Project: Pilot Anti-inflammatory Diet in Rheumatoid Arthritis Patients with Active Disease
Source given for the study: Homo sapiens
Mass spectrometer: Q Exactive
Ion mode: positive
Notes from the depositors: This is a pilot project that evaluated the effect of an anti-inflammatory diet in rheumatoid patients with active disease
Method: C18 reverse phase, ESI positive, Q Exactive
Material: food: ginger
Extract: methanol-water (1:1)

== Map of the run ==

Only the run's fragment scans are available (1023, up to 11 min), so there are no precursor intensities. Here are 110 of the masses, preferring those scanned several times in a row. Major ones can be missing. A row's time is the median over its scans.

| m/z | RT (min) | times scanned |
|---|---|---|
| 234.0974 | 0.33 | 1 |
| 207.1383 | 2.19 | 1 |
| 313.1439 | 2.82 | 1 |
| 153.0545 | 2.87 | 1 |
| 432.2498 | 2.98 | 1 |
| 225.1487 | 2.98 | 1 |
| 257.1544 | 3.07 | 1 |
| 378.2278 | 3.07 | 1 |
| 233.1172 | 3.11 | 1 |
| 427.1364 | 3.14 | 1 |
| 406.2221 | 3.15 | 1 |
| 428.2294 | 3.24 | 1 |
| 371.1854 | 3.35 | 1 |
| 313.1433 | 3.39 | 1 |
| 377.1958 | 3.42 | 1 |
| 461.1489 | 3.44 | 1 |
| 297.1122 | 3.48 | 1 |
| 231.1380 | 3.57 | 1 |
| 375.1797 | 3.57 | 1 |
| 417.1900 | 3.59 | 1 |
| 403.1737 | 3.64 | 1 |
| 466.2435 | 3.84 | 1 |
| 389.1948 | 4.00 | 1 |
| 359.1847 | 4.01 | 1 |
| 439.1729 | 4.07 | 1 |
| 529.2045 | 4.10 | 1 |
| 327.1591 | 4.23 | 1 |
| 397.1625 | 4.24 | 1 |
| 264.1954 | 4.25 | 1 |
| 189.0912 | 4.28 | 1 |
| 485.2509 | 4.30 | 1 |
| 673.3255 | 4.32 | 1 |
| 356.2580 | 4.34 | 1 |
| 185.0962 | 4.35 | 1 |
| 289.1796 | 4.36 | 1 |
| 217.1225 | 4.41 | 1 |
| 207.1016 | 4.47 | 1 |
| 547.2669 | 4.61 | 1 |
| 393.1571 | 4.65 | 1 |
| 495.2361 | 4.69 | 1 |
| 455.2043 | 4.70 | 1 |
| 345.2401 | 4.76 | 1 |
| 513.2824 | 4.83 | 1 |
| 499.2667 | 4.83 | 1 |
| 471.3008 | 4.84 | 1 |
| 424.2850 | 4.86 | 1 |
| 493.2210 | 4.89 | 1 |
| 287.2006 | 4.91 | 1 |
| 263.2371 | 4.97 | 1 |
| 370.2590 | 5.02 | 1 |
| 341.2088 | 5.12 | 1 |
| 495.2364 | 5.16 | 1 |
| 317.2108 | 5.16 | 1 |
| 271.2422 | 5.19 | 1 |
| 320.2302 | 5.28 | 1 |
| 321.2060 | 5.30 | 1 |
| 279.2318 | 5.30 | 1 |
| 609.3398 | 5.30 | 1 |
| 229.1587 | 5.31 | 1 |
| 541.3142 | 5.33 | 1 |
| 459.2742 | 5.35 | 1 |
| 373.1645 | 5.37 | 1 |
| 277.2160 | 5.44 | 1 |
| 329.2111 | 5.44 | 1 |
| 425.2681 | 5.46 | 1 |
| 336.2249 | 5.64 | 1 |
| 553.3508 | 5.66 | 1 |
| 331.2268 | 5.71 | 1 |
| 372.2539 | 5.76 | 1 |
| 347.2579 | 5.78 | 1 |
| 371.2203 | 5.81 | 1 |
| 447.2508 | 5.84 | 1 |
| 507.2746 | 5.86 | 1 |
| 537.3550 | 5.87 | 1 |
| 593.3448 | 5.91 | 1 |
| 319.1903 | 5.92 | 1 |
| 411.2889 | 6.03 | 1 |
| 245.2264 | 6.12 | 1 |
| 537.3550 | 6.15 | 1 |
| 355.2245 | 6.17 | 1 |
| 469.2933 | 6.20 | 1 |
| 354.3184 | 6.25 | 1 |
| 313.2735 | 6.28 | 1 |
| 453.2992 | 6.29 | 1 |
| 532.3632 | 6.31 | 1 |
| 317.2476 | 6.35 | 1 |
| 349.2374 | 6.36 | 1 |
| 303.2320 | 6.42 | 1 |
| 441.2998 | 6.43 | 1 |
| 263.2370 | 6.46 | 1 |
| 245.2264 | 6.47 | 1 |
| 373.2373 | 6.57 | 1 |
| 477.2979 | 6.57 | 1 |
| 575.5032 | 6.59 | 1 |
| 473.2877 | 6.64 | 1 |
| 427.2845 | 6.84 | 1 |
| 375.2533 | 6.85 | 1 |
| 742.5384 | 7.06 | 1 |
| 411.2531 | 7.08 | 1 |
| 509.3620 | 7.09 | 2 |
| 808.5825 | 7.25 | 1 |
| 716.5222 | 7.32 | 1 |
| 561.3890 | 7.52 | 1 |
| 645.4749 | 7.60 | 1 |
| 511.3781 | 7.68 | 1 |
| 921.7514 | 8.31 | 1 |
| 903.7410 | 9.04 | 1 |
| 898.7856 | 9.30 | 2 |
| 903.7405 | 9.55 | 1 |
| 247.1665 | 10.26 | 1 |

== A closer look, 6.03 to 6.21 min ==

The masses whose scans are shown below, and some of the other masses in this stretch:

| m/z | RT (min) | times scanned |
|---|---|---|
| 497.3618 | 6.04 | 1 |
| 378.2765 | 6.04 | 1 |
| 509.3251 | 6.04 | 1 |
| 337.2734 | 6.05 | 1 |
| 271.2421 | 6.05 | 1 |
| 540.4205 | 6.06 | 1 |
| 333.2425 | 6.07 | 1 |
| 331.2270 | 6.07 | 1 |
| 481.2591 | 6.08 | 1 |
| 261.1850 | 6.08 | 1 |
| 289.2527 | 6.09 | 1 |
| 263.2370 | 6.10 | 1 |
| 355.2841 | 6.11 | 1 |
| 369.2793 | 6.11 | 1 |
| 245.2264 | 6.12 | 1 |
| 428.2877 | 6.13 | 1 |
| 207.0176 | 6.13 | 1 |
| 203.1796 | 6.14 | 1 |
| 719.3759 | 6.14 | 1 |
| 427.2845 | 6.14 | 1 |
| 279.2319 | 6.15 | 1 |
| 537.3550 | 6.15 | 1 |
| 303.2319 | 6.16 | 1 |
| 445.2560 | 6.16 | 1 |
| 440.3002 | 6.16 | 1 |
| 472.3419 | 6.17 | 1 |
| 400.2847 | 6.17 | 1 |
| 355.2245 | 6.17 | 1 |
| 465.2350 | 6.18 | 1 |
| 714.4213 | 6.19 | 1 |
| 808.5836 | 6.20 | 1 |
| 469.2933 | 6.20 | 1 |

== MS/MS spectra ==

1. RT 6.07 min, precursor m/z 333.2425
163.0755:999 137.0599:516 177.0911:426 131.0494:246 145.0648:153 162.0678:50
The ion is C21H33O3+. (p = 1.00). Likely class: Phenols.
Annotated peaks:
- 177.0911 C11H13O2+ (loss of C10H20O)
- 163.0755 C10H11O2+ (loss of C11H22O)
- 145.0648 C10H9O+ (loss of C11H24O2)
- 131.0494 C9H7O+

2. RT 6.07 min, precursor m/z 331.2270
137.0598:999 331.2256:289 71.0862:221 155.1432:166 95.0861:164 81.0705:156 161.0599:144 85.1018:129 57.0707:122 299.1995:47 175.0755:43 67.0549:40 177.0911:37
The ion is C21H31O3+. (p = 1.00).
Annotated peaks:
- 331.2256 precursor
- 175.0755 C11H11O2+ (loss of C10H20O)
- 161.0599 C10H9O2+ (loss of C11H22O)
- 155.1432 C10H19O+ (loss of C11H12O2)
- 95.0861 C7H11+
- 85.1018 C6H13+
- 81.0705 C6H9+
- 71.0862 C5H11+
- 57.0707 C4H9+
Chance of each structure:
- 1-(3-hydroxy-4-methoxyphenyl)tetradeca-1,3-dien-5-one, CCCCCCCCCC(=O)C=CC=Cc1ccc(OC)c(O)c1 as [M+H]+ 0.13
- 3-hydroxy-1-(4-hydroxy-3-methoxyphenyl)tetradec-3-en-5-one, CCCCCCCCCC(=O)C=C(O)CCc1ccc(O)c(OC)c1 as [M+H-H2O]+ 0.10
- 1-(4-hydroxy-3-methoxyphenyl)tetradeca-1,3-dien-5-one, CCCCCCCCCC(=O)C=CC=Cc1ccc(O)c(OC)c1 as [M+H]+ (in silico) 0.05
- not listed 0.72

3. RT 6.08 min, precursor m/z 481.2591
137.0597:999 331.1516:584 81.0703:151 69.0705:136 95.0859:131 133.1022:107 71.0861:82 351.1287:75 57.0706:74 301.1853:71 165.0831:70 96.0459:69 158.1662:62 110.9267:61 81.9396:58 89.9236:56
Low-mass fragments fit 95.0859 C7H11+, 81.0703 C6H9+, 71.0861 C5H11+, 69.0705 C5H9+, 57.0706 C4H9+.

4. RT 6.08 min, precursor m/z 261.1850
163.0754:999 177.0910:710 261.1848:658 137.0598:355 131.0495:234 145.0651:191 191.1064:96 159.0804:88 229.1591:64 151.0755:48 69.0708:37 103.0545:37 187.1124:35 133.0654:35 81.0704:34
The ion is C17H25O2+. (p = 1.00). Likely class: Phenols.
Annotated peaks:
- 261.1848 precursor
- 229.1591 C16H21O+ (loss of CH4O)
- 191.1064 C12H15O2+ (loss of C5H10)
- 177.0910 C11H13O2+ (loss of C6H12)
- 163.0754 C10H11O2+ (loss of C7H14)
- 159.0804 C11H11O+ (loss of C6H14O)
- 151.0755 C9H11O2+ (loss of C8H14)
- 145.0651 C10H9O+ (loss of C7H16O)
- 131.0495 C9H7O+ (loss of C8H18O)

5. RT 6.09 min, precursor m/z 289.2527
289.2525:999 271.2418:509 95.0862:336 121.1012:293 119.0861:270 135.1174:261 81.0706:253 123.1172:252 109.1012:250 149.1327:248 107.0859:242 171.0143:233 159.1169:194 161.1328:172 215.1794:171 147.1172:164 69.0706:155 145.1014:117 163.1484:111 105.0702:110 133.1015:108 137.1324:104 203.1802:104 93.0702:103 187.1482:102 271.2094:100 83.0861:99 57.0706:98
The ion is C20H33O+. (p = 1.00). Likely class: Fatty Acyls.
Annotated peaks:
- 289.2525 precursor
- 271.2418 C20H31+ (loss of H2O)
- 215.1794 C16H23+ (loss of C4H10O)
- 203.1802 C15H23+ (loss of C5H10O)
- 187.1482 C14H19+ (loss of C6H14O)
- 163.1484 C12H19+ (loss of C8H14O)
- 161.1328 C12H17+ (loss of C8H16O)
- 159.1169 C12H15+ (loss of C8H18O)
- 149.1327 C11H17+ (loss of C9H16O)
- 147.1172 C11H15+ (loss of C9H18O)
- 145.1014 C11H13+ (loss of C9H20O)
- 137.1324 C10H17+ (loss of C10H16O)
- 135.1174 C10H15+ (loss of C10H18O)
- 133.1015 C10H13+ (loss of C10H20O)
- 123.1172 C9H15+ (loss of C11H18O)
- 121.1012 C9H13+ (loss of C11H20O)
- 119.0861 C9H11+ (loss of C11H22O)
- 109.1012 C8H13+ (loss of C12H20O)
- 107.0859 C8H11+ (loss of C12H22O)
- 105.0702 C8H9+ (loss of C12H24O)
- 95.0862 C7H11+ (loss of C13H22O)
- 93.0702 C7H9+ (loss of C13H24O)
- 83.0861 C6H11+
- 81.0706 C6H9+
- 69.0706 C5H9+
- 57.0706 C4H9+

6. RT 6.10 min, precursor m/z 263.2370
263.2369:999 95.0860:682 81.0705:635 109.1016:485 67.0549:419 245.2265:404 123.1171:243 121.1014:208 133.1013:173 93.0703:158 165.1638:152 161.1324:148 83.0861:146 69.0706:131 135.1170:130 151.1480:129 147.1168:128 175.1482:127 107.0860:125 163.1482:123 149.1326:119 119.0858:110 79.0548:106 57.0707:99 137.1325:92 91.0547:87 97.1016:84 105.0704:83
The ion is C18H31O+. (p = 1.00). Likely class: Fatty Acyls.
Annotated peaks:
- 263.2369 precursor
- 245.2265 C18H29+ (loss of H2O)
- 175.1482 C13H19+ (loss of C5H12O)
- 165.1638 C12H21+ (loss of C6H10O)
- 163.1482 C12H19+ (loss of C6H12O)
- 161.1324 C12H17+ (loss of C6H14O)
- 151.1480 C11H19+ (loss of C7H12O)
- 149.1326 C11H17+ (loss of C7H14O)
- 147.1168 C11H15+ (loss of C7H16O)
- 137.1325 C10H17+ (loss of C8H14O)
- 135.1170 C10H15+ (loss of C8H16O)
- 133.1013 C10H13+ (loss of C8H18O)
- 123.1171 C9H15+ (loss of C9H16O)
- 121.1014 C9H13+ (loss of C9H18O)
- 119.0858 C9H11+ (loss of C9H20O)
- 109.1016 C8H13+ (loss of C10H18O)
- 107.0860 C8H11+ (loss of C10H20O)
- 105.0704 C8H9+ (loss of C10H22O)
- 97.1016 C7H13+ (loss of C11H18O)
- 95.0860 C7H11+ (loss of C11H20O)
- 93.0703 C7H9+ (loss of C11H22O)
- 91.0547 C7H7+ (loss of C11H24O)
- 83.0861 C6H11+ (loss of C12H20O)
- 81.0705 C6H9+ (loss of C12H22O)
- 79.0548 C6H7+ (loss of C12H24O)
- 69.0706 C5H9+ (loss of C13H22O)
- 67.0549 C5H7+ (loss of C13H24O)
- 57.0707 C4H9+

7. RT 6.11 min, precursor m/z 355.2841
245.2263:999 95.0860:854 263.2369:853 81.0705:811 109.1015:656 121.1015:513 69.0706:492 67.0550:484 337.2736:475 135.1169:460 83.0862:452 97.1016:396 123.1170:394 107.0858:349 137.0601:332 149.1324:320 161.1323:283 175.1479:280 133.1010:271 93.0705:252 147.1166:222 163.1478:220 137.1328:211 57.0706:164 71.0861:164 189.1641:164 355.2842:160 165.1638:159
Likely formula C21H38O4 ([M+H]+, ion C21H39O4+). (p = 0.96).
Annotated peaks:
- 355.2842 precursor
- 337.2736 C21H37O3+ (loss of H2O)
- 263.2369 C18H31O+ (loss of C3H8O3)
- 245.2263 C18H29+
- 189.1641 C14H21+
- 175.1479 C13H19+
- 165.1638 C12H21+ (loss of C9H18O4)
- 163.1478 C12H19+ (loss of C9H20O4)
- 161.1323 C12H17+
- 149.1324 C11H17+
- 147.1166 C11H15+
- 137.1328 C10H17+
- 135.1169 C10H15+
- 133.1010 C10H13+
- 123.1170 C9H15+
- 121.1015 C9H13+
- 109.1015 C8H13+
- 107.0858 C8H11+
- 97.1016 C7H13+
- 95.0860 C7H11+
- 93.0705 C7H9+
- 83.0862 C6H11+
- 81.0705 C6H9+
- 71.0861 C5H11+
- 69.0706 C5H9+
- 67.0550 C5H7+
- 57.0706 C4H9+

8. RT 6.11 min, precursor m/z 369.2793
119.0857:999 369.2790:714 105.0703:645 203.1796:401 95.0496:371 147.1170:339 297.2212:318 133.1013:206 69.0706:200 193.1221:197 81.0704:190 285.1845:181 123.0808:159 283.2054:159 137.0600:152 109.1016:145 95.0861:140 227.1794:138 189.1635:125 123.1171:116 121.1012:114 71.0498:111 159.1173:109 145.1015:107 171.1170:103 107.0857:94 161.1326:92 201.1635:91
The ion is C25H37O2+. (p = 1.00).
Annotated peaks:
- 369.2790 precursor
- 297.2212 C21H29O+ (loss of C4H8O)
- 285.1845 C19H25O2+ (loss of C6H12)
- 283.2054 C20H27O+ (loss of C5H10O)
- 227.1794 C17H23+ (loss of C8H14O2)
- 203.1796 C15H23+ (loss of C10H14O2)
- 201.1635 C15H21+ (loss of C10H16O2)
- 193.1221 C12H17O2+ (loss of C13H20)
- 189.1635 C14H21+ (loss of C11H16O2)
- 171.1170 C13H15+ (loss of C12H22O2)
- 161.1326 C12H17+
- 159.1173 C12H15+
- 147.1170 C11H15+
- 145.1015 C11H13+
- 133.1013 C10H13+
- 123.1171 C9H15+
- 123.0808 C8H11O+
- 121.1012 C9H13+
- 119.0857 C9H11+
- 109.1016 C8H13+
- 107.0857 C8H11+
- 105.0703 C8H9+
- 95.0861 C7H11+
- 95.0496 C6H7O+
- 81.0704 C6H9+
- 71.0498 C4H7O+
- 69.0706 C5H9+
Chance of each structure for C25H36O2 [M+H]+:
- Variecolin, C=C(C)C1CCC2(C)CCC3(C)CC4C(C)CC(=O)C4C(C=O)=CCC3C12 0.15
- not listed 0.85

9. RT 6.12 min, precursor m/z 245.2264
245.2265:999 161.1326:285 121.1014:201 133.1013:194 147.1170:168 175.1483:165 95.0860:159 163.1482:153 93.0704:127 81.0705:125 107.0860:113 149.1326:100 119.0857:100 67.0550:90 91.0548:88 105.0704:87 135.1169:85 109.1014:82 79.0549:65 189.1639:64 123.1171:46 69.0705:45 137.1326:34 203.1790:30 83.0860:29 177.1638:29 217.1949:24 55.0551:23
The ion is C18H29+. (p = 1.00).
Annotated peaks:
- 245.2265 precursor
- 217.1949 C16H25+ (loss of C2H4)
- 203.1790 C15H23+ (loss of C3H6)
- 189.1639 C14H21+ (loss of C4H8)
- 177.1638 C13H21+ (loss of C5H8)
- 175.1483 C13H19+ (loss of C5H10)
- 163.1482 C12H19+ (loss of C6H10)
- 161.1326 C12H17+ (loss of C6H12)
- 149.1326 C11H17+ (loss of C7H12)
- 147.1170 C11H15+ (loss of C7H14)
- 137.1326 C10H17+ (loss of C8H12)
- 135.1169 C10H15+ (loss of C8H14)
- 133.1013 C10H13+ (loss of C8H16)
- 123.1171 C9H15+ (loss of C9H14)
- 121.1014 C9H13+ (loss of C9H16)
- 119.0857 C9H11+ (loss of C9H18)
- 109.1014 C8H13+ (loss of C10H16)
- 107.0860 C8H11+ (loss of C10H18)
- 105.0704 C8H9+ (loss of C10H20)
- 95.0860 C7H11+ (loss of C11H18)
- 93.0704 C7H9+ (loss of C11H20)
- 91.0548 C7H7+ (loss of C11H22)
- 83.0860 C6H11+ (loss of C12H18)
- 81.0705 C6H9+ (loss of C12H20)
- 79.0549 C6H7+ (loss of C12H22)
- 69.0705 C5H9+ (loss of C13H20)
- 67.0550 C5H7+ (loss of C13H22)
- 55.0551 C4H7+ (loss of C14H22)

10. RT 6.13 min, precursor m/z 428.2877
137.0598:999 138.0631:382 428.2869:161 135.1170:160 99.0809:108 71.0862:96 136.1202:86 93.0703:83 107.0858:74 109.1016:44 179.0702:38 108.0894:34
The ion is C27H39O4+. What was isolated is the M+1 isotope of that ion. (p = 0.97)

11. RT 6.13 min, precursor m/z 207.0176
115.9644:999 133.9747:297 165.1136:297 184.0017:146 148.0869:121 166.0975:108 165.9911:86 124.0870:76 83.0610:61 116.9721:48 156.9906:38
Low-mass fragments fit 83.0610 C4H7N2+.

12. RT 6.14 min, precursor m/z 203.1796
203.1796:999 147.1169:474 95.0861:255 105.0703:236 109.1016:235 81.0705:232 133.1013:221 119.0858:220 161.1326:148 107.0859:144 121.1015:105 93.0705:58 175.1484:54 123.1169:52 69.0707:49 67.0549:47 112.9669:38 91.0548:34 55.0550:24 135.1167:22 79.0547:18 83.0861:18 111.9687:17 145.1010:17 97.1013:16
The ion is C15H23+. May be an in-source fragment. (p = 1.00).
Annotated peaks:
- 203.1796 precursor
- 175.1484 C13H19+ (loss of C2H4)
- 161.1326 C12H17+ (loss of C3H6)
- 147.1169 C11H15+ (loss of C4H8)
- 135.1167 C10H15+ (loss of C5H8)
- 133.1013 C10H13+ (loss of C5H10)
- 123.1169 C9H15+ (loss of C6H8)
- 121.1015 C9H13+ (loss of C6H10)
- 119.0858 C9H11+ (loss of C6H12)
- 109.1016 C8H13+ (loss of C7H10)
- 107.0859 C8H11+ (loss of C7H12)
- 105.0703 C8H9+ (loss of C7H14)
- 95.0861 C7H11+ (loss of C8H12)
- 93.0705 C7H9+ (loss of C8H14)
- 91.0548 C7H7+ (loss of C8H16)
- 81.0705 C6H9+ (loss of C9H14)
- 69.0707 C5H9+ (loss of C10H14)
- 67.0549 C5H7+ (loss of C10H16)
- 55.0550 C4H7+ (loss of C11H16)

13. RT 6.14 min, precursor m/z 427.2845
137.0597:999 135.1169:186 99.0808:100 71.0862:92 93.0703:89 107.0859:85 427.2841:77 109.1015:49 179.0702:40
The ion is C27H39O4+. (p = 0.99).
Annotated peaks:
- 427.2841 precursor
- 179.0702 C10H11O3+
- 135.1169 C10H15+
- 109.1015 C8H13+
- 107.0859 C8H11+
- 99.0808 C6H11O+
- 93.0703 C7H9+
- 71.0862 C5H11+

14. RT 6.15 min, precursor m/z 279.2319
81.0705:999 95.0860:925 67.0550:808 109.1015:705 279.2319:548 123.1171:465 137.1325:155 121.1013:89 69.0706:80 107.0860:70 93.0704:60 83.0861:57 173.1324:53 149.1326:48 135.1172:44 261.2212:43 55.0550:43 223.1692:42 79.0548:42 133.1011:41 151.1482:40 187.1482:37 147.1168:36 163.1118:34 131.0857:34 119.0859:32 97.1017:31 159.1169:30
The ion is C18H31O2+. (p = 1.00). Likely class: Fatty Acyls.
Annotated peaks:
- 279.2319 precursor
- 261.2212 C18H29O+ (loss of H2O)
- 223.1692 C14H23O2+ (loss of C4H8)
- 151.1482 C11H19+ (loss of C7H12O2)
- 149.1326 C11H17+ (loss of C7H14O2)
- 137.1325 C10H17+ (loss of C8H14O2)
- 135.1172 C10H15+ (loss of C8H16O2)
- 133.1011 C10H13+ (loss of C8H18O2)
- 123.1171 C9H15+ (loss of C9H16O2)
- 121.1013 C9H13+ (loss of C9H18O2)
- 109.1015 C8H13+ (loss of C10H18O2)
- 107.0860 C8H11+ (loss of C10H20O2)
- 95.0860 C7H11+ (loss of C11H20O2)
- 93.0704 C7H9+ (loss of C11H22O2)
- 83.0861 C6H11+ (loss of C12H20O2)
- 81.0705 C6H9+ (loss of C12H22O2)
- 79.0548 C6H7+
- 69.0706 C5H9+
- 67.0550 C5H7+
- 55.0550 C4H7+

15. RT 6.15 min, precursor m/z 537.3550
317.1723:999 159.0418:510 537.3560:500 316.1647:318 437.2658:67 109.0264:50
Likely formula C32H50O5 ([M+Na]+, ion C32H50NaO5+). (p = 0.70).
Annotated peaks:
- 537.3560 precursor
- 437.2658 C26H38NaO4+ (loss of C6H12O)
- 317.1723 C17H26NaO4+
- 316.1647 C17H25NaO4+•
- 159.0418 C8H8NaO2+
- 109.0264 C4H6NaO2+

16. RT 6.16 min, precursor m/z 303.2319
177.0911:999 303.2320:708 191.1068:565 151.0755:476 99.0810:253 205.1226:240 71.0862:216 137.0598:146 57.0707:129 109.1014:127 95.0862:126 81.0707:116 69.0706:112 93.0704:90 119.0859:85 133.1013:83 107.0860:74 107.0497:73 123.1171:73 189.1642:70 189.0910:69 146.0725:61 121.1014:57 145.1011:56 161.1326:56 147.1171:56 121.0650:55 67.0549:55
The ion is C20H31O2+. (p = 0.99).
Annotated peaks:
- 303.2320 precursor
- 205.1226 C13H17O2+ (loss of C7H14)
- 191.1068 C12H15O2+ (loss of C8H16)
- 189.1642 C14H21+ (loss of C6H10O2)
- 189.0910 C12H13O2+ (loss of C8H18)
- 177.0911 C11H13O2+ (loss of C9H18)
- 161.1326 C12H17+ (loss of C8H14O2)
- 151.0755 C9H11O2+ (loss of C11H20)
- 147.1171 C11H15+ (loss of C9H16O2)
- 145.1011 C11H13+ (loss of C9H18O2)
- 133.1013 C10H13+ (loss of C10H18O2)
- 123.1171 C9H15+ (loss of C11H16O2)
- 121.1014 C9H13+ (loss of C11H18O2)
- 121.0650 C8H9O+ (loss of C12H22O)
- 119.0859 C9H11+ (loss of C11H20O2)
- 109.1014 C8H13+ (loss of C12H18O2)
- 107.0860 C8H11+ (loss of C12H20O2)
- 107.0497 C7H7O+ (loss of C13H24O)
- 99.0810 C6H11O+
- 95.0862 C7H11+
- 93.0704 C7H9+
- 81.0707 C6H9+
- 71.0862 C5H11+
- 69.0706 C5H9+
- 67.0549 C5H7+
- 57.0707 C4H9+

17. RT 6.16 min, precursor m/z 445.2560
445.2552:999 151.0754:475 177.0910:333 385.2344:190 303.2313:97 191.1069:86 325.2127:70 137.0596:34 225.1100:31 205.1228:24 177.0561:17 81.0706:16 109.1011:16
Ion formula probably C24H38NaO6+. (p = 0.79).
Annotated peaks:
- 445.2552 precursor
- 385.2344 C22H34NaO4+ (loss of C2H4O2)
- 225.1100 C10H18NaO4+
- 205.1228 C13H17O2+
- 191.1069 C12H15O2+
- 177.0910 C11H13O2+
- 151.0754 C9H11O2+
Chance of each structure for C24H38O6 [M+Na]+:
- [3-acetyloxy-1-(3,4-dimethoxyphenyl)dodecan-5-yl] acetate, CCCCCCCC(CC(CCc1ccc(OC)c(OC)c1)OC(C)=O)OC(C)=O 0.29
- CCCCC(CCC)C(CC(CCc1ccc(O)c(OC)c1)OC(C)=O)OC(C)=O (in silico) 0.07
- not listed 0.64

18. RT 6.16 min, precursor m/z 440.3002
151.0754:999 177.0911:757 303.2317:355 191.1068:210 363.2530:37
Likely [3-acetyloxy-1-(3,4-dimethoxyphenyl)dodecan-5-yl] acetate, CCCCCCCC(CC(CCc1ccc(OC)c(OC)c1)OC(C)=O)OC(C)=O or a close isomer (C24H38O6, [M+NH4]+). (p = 0.72).
Annotated peaks:
- 303.2317 C20H31O2+ (loss of C4H11NO4)
- 191.1068 C12H15O2+
- 177.0911 C11H13O2+
- 151.0754 C9H11O2+

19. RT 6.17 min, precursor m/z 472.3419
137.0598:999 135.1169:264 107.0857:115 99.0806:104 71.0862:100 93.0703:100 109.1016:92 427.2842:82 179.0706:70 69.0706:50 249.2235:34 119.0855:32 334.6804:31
Likely formula C29H42O4 ([M+NH4]+, ion C29H46NO4+). (p = 0.86). Likely class: Prenol lipids.
Annotated peaks:
- 427.2842 C27H39O4+ (loss of C2H7N)
- 179.0706 C10H11O3+
- 135.1169 C10H15+
- 109.1016 C8H13+
- 107.0857 C8H11+
- 99.0806 C6H11O+
- 93.0703 C7H9+
- 71.0862 C5H11+
- 69.0706 C5H9+

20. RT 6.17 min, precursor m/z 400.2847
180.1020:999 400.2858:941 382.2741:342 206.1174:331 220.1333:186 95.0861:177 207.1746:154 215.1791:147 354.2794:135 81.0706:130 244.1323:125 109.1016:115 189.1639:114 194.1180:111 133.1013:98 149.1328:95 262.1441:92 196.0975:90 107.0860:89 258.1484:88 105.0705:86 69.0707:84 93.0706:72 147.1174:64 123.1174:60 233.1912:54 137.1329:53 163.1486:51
Ion formula probably C25H38NO3+. (p = 0.83).
Annotated peaks:
- 400.2858 precursor
- 382.2741 C25H36NO2+ (loss of H2O)
- 354.2794 C24H36NO+ (loss of CH2O2)
- 262.1441 C15H20NO3+ (loss of C10H18)
- 258.1484 C16H20NO2+ (loss of C9H18O)
- 233.1912 C16H25O+ (loss of C9H13NO2)
- 220.1333 C13H18NO2+ (loss of C12H20O)
- 215.1791 C16H23+ (loss of C9H15NO3)
- 207.1746 C14H23O+ (loss of C11H15NO2)
- 206.1174 C12H16NO2+ (loss of C13H22O)
- 196.0975 C10H14NO3+
- 194.1180 C11H16NO2+
- 189.1639 C14H21+
- 180.1020 C10H14NO2+
- 163.1486 C12H19+
- 149.1328 C11H17+
- 147.1174 C11H15+
- 137.1329 C10H17+
- 133.1013 C10H13+
- 123.1174 C9H15+
- 109.1016 C8H13+
- 107.0860 C8H11+
- 105.0705 C8H9+
- 95.0861 C7H11+
- 93.0706 C7H9+
- 81.0706 C6H9+
- 69.0707 C5H9+

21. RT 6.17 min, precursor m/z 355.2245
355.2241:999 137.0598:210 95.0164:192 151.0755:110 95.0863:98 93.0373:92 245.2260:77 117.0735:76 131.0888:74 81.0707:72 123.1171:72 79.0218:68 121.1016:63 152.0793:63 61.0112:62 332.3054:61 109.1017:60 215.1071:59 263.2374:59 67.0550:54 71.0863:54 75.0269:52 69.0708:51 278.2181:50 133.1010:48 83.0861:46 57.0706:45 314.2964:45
Ion formula probably C21H32NaO3+. (p = 0.66).
Annotated peaks:
- 355.2241 precursor
- 263.2374 C18H31O+ (loss of C3HNaO2)
- 245.2260 C18H29+ (loss of C3H3NaO3)
- 215.1071 C14H15O2+
- 151.0755 C9H11O2+
- 133.1010 C10H13+
- 123.1171 C9H15+
- 121.1016 C9H13+
- 109.1017 C8H13+
- 95.0863 C7H11+
- 83.0861 C6H11+
- 81.0707 C6H9+
- 71.0863 C5H11+
- 69.0708 C5H9+
- 67.0550 C5H7+
- 57.0706 C4H9+
Chance of each structure for C21H32O3 [M+Na]+:
- oxymetholone, CC12CC(=CO)C(=O)CC1CCC1C2CCC2(C)C1CCC2(C)O 0.26
- not listed 0.74

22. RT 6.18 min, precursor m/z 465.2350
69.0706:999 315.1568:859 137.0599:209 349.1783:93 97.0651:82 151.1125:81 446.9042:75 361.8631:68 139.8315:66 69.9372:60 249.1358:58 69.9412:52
Low-mass fragments fit 151.1125 C10H15O+, 97.0651 C6H9O+, 69.0706 C5H9+. Ranked ion formulas (unconfirmed): C22H33N4O7+, score 0.18.

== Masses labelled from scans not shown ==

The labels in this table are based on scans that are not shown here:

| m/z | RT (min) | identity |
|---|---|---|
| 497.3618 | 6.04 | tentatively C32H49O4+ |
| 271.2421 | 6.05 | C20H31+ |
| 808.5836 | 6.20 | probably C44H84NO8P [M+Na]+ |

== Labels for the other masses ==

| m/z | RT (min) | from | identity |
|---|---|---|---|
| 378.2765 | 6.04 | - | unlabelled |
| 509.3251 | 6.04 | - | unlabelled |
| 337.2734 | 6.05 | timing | probably [M+H-H2O]+ of the molecule that gives 355.2841 (C21H38O4) |
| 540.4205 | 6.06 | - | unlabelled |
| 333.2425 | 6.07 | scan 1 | C21H33O3+ |
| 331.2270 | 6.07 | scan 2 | C21H31O3+ |
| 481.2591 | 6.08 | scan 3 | unlabelled |
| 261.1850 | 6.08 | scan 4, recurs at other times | C17H25O2+ (perhaps background, or a peak's tail) |
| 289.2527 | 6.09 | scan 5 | C20H33O+ |
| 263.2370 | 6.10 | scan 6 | C18H31O+ |
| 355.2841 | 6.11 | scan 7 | probably C21H38O4 [M+H]+ |
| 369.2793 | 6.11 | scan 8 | C25H37O2+ |
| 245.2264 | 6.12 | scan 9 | C18H29+ |
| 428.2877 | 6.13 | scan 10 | perhaps an isotope peak of C27H39O4+ |
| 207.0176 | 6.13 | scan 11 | unlabelled |
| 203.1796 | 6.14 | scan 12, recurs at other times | C15H23+ (perhaps background, or a peak's tail) |
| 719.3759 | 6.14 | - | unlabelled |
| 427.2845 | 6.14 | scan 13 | C27H39O4+ |
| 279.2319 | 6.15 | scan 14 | C18H31O2+ |
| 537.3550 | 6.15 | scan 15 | probably C32H50O5 [M+Na]+ |
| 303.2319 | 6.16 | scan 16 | C20H31O2+ |
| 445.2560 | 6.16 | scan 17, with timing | probably [M+Na]+ of the molecule that gives 440.3002 (C24H38O6) |
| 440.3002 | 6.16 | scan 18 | likely [3-acetyloxy-1-(3,4-dimethoxyphenyl)dodecan-5-yl] acetate or an isomer, C24H38O6 [M+NH4]+ |
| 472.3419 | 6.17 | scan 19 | probably C29H42O4 [M+NH4]+ |
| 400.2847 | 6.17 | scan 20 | tentatively C25H38NO3+ |
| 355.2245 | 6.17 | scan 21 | tentatively C21H32NaO3+ |
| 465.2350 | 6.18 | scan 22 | unlabelled |
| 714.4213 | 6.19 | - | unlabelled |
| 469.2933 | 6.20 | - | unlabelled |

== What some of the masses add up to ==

- At 6.11 min, 2 masses probably come from one molecule, C21H38O4: 355.2841 [M+H]+ and 337.2734 [M+H-H2O]+.
- At 6.16 min, 2 masses probably come from one molecule, likely [3-acetyloxy-1-(3,4-dimethoxyphenyl)dodecan-5-yl] acetate or an isomer (C24H38O6): 440.3002 [M+NH4]+ and 445.2560 [M+Na]+.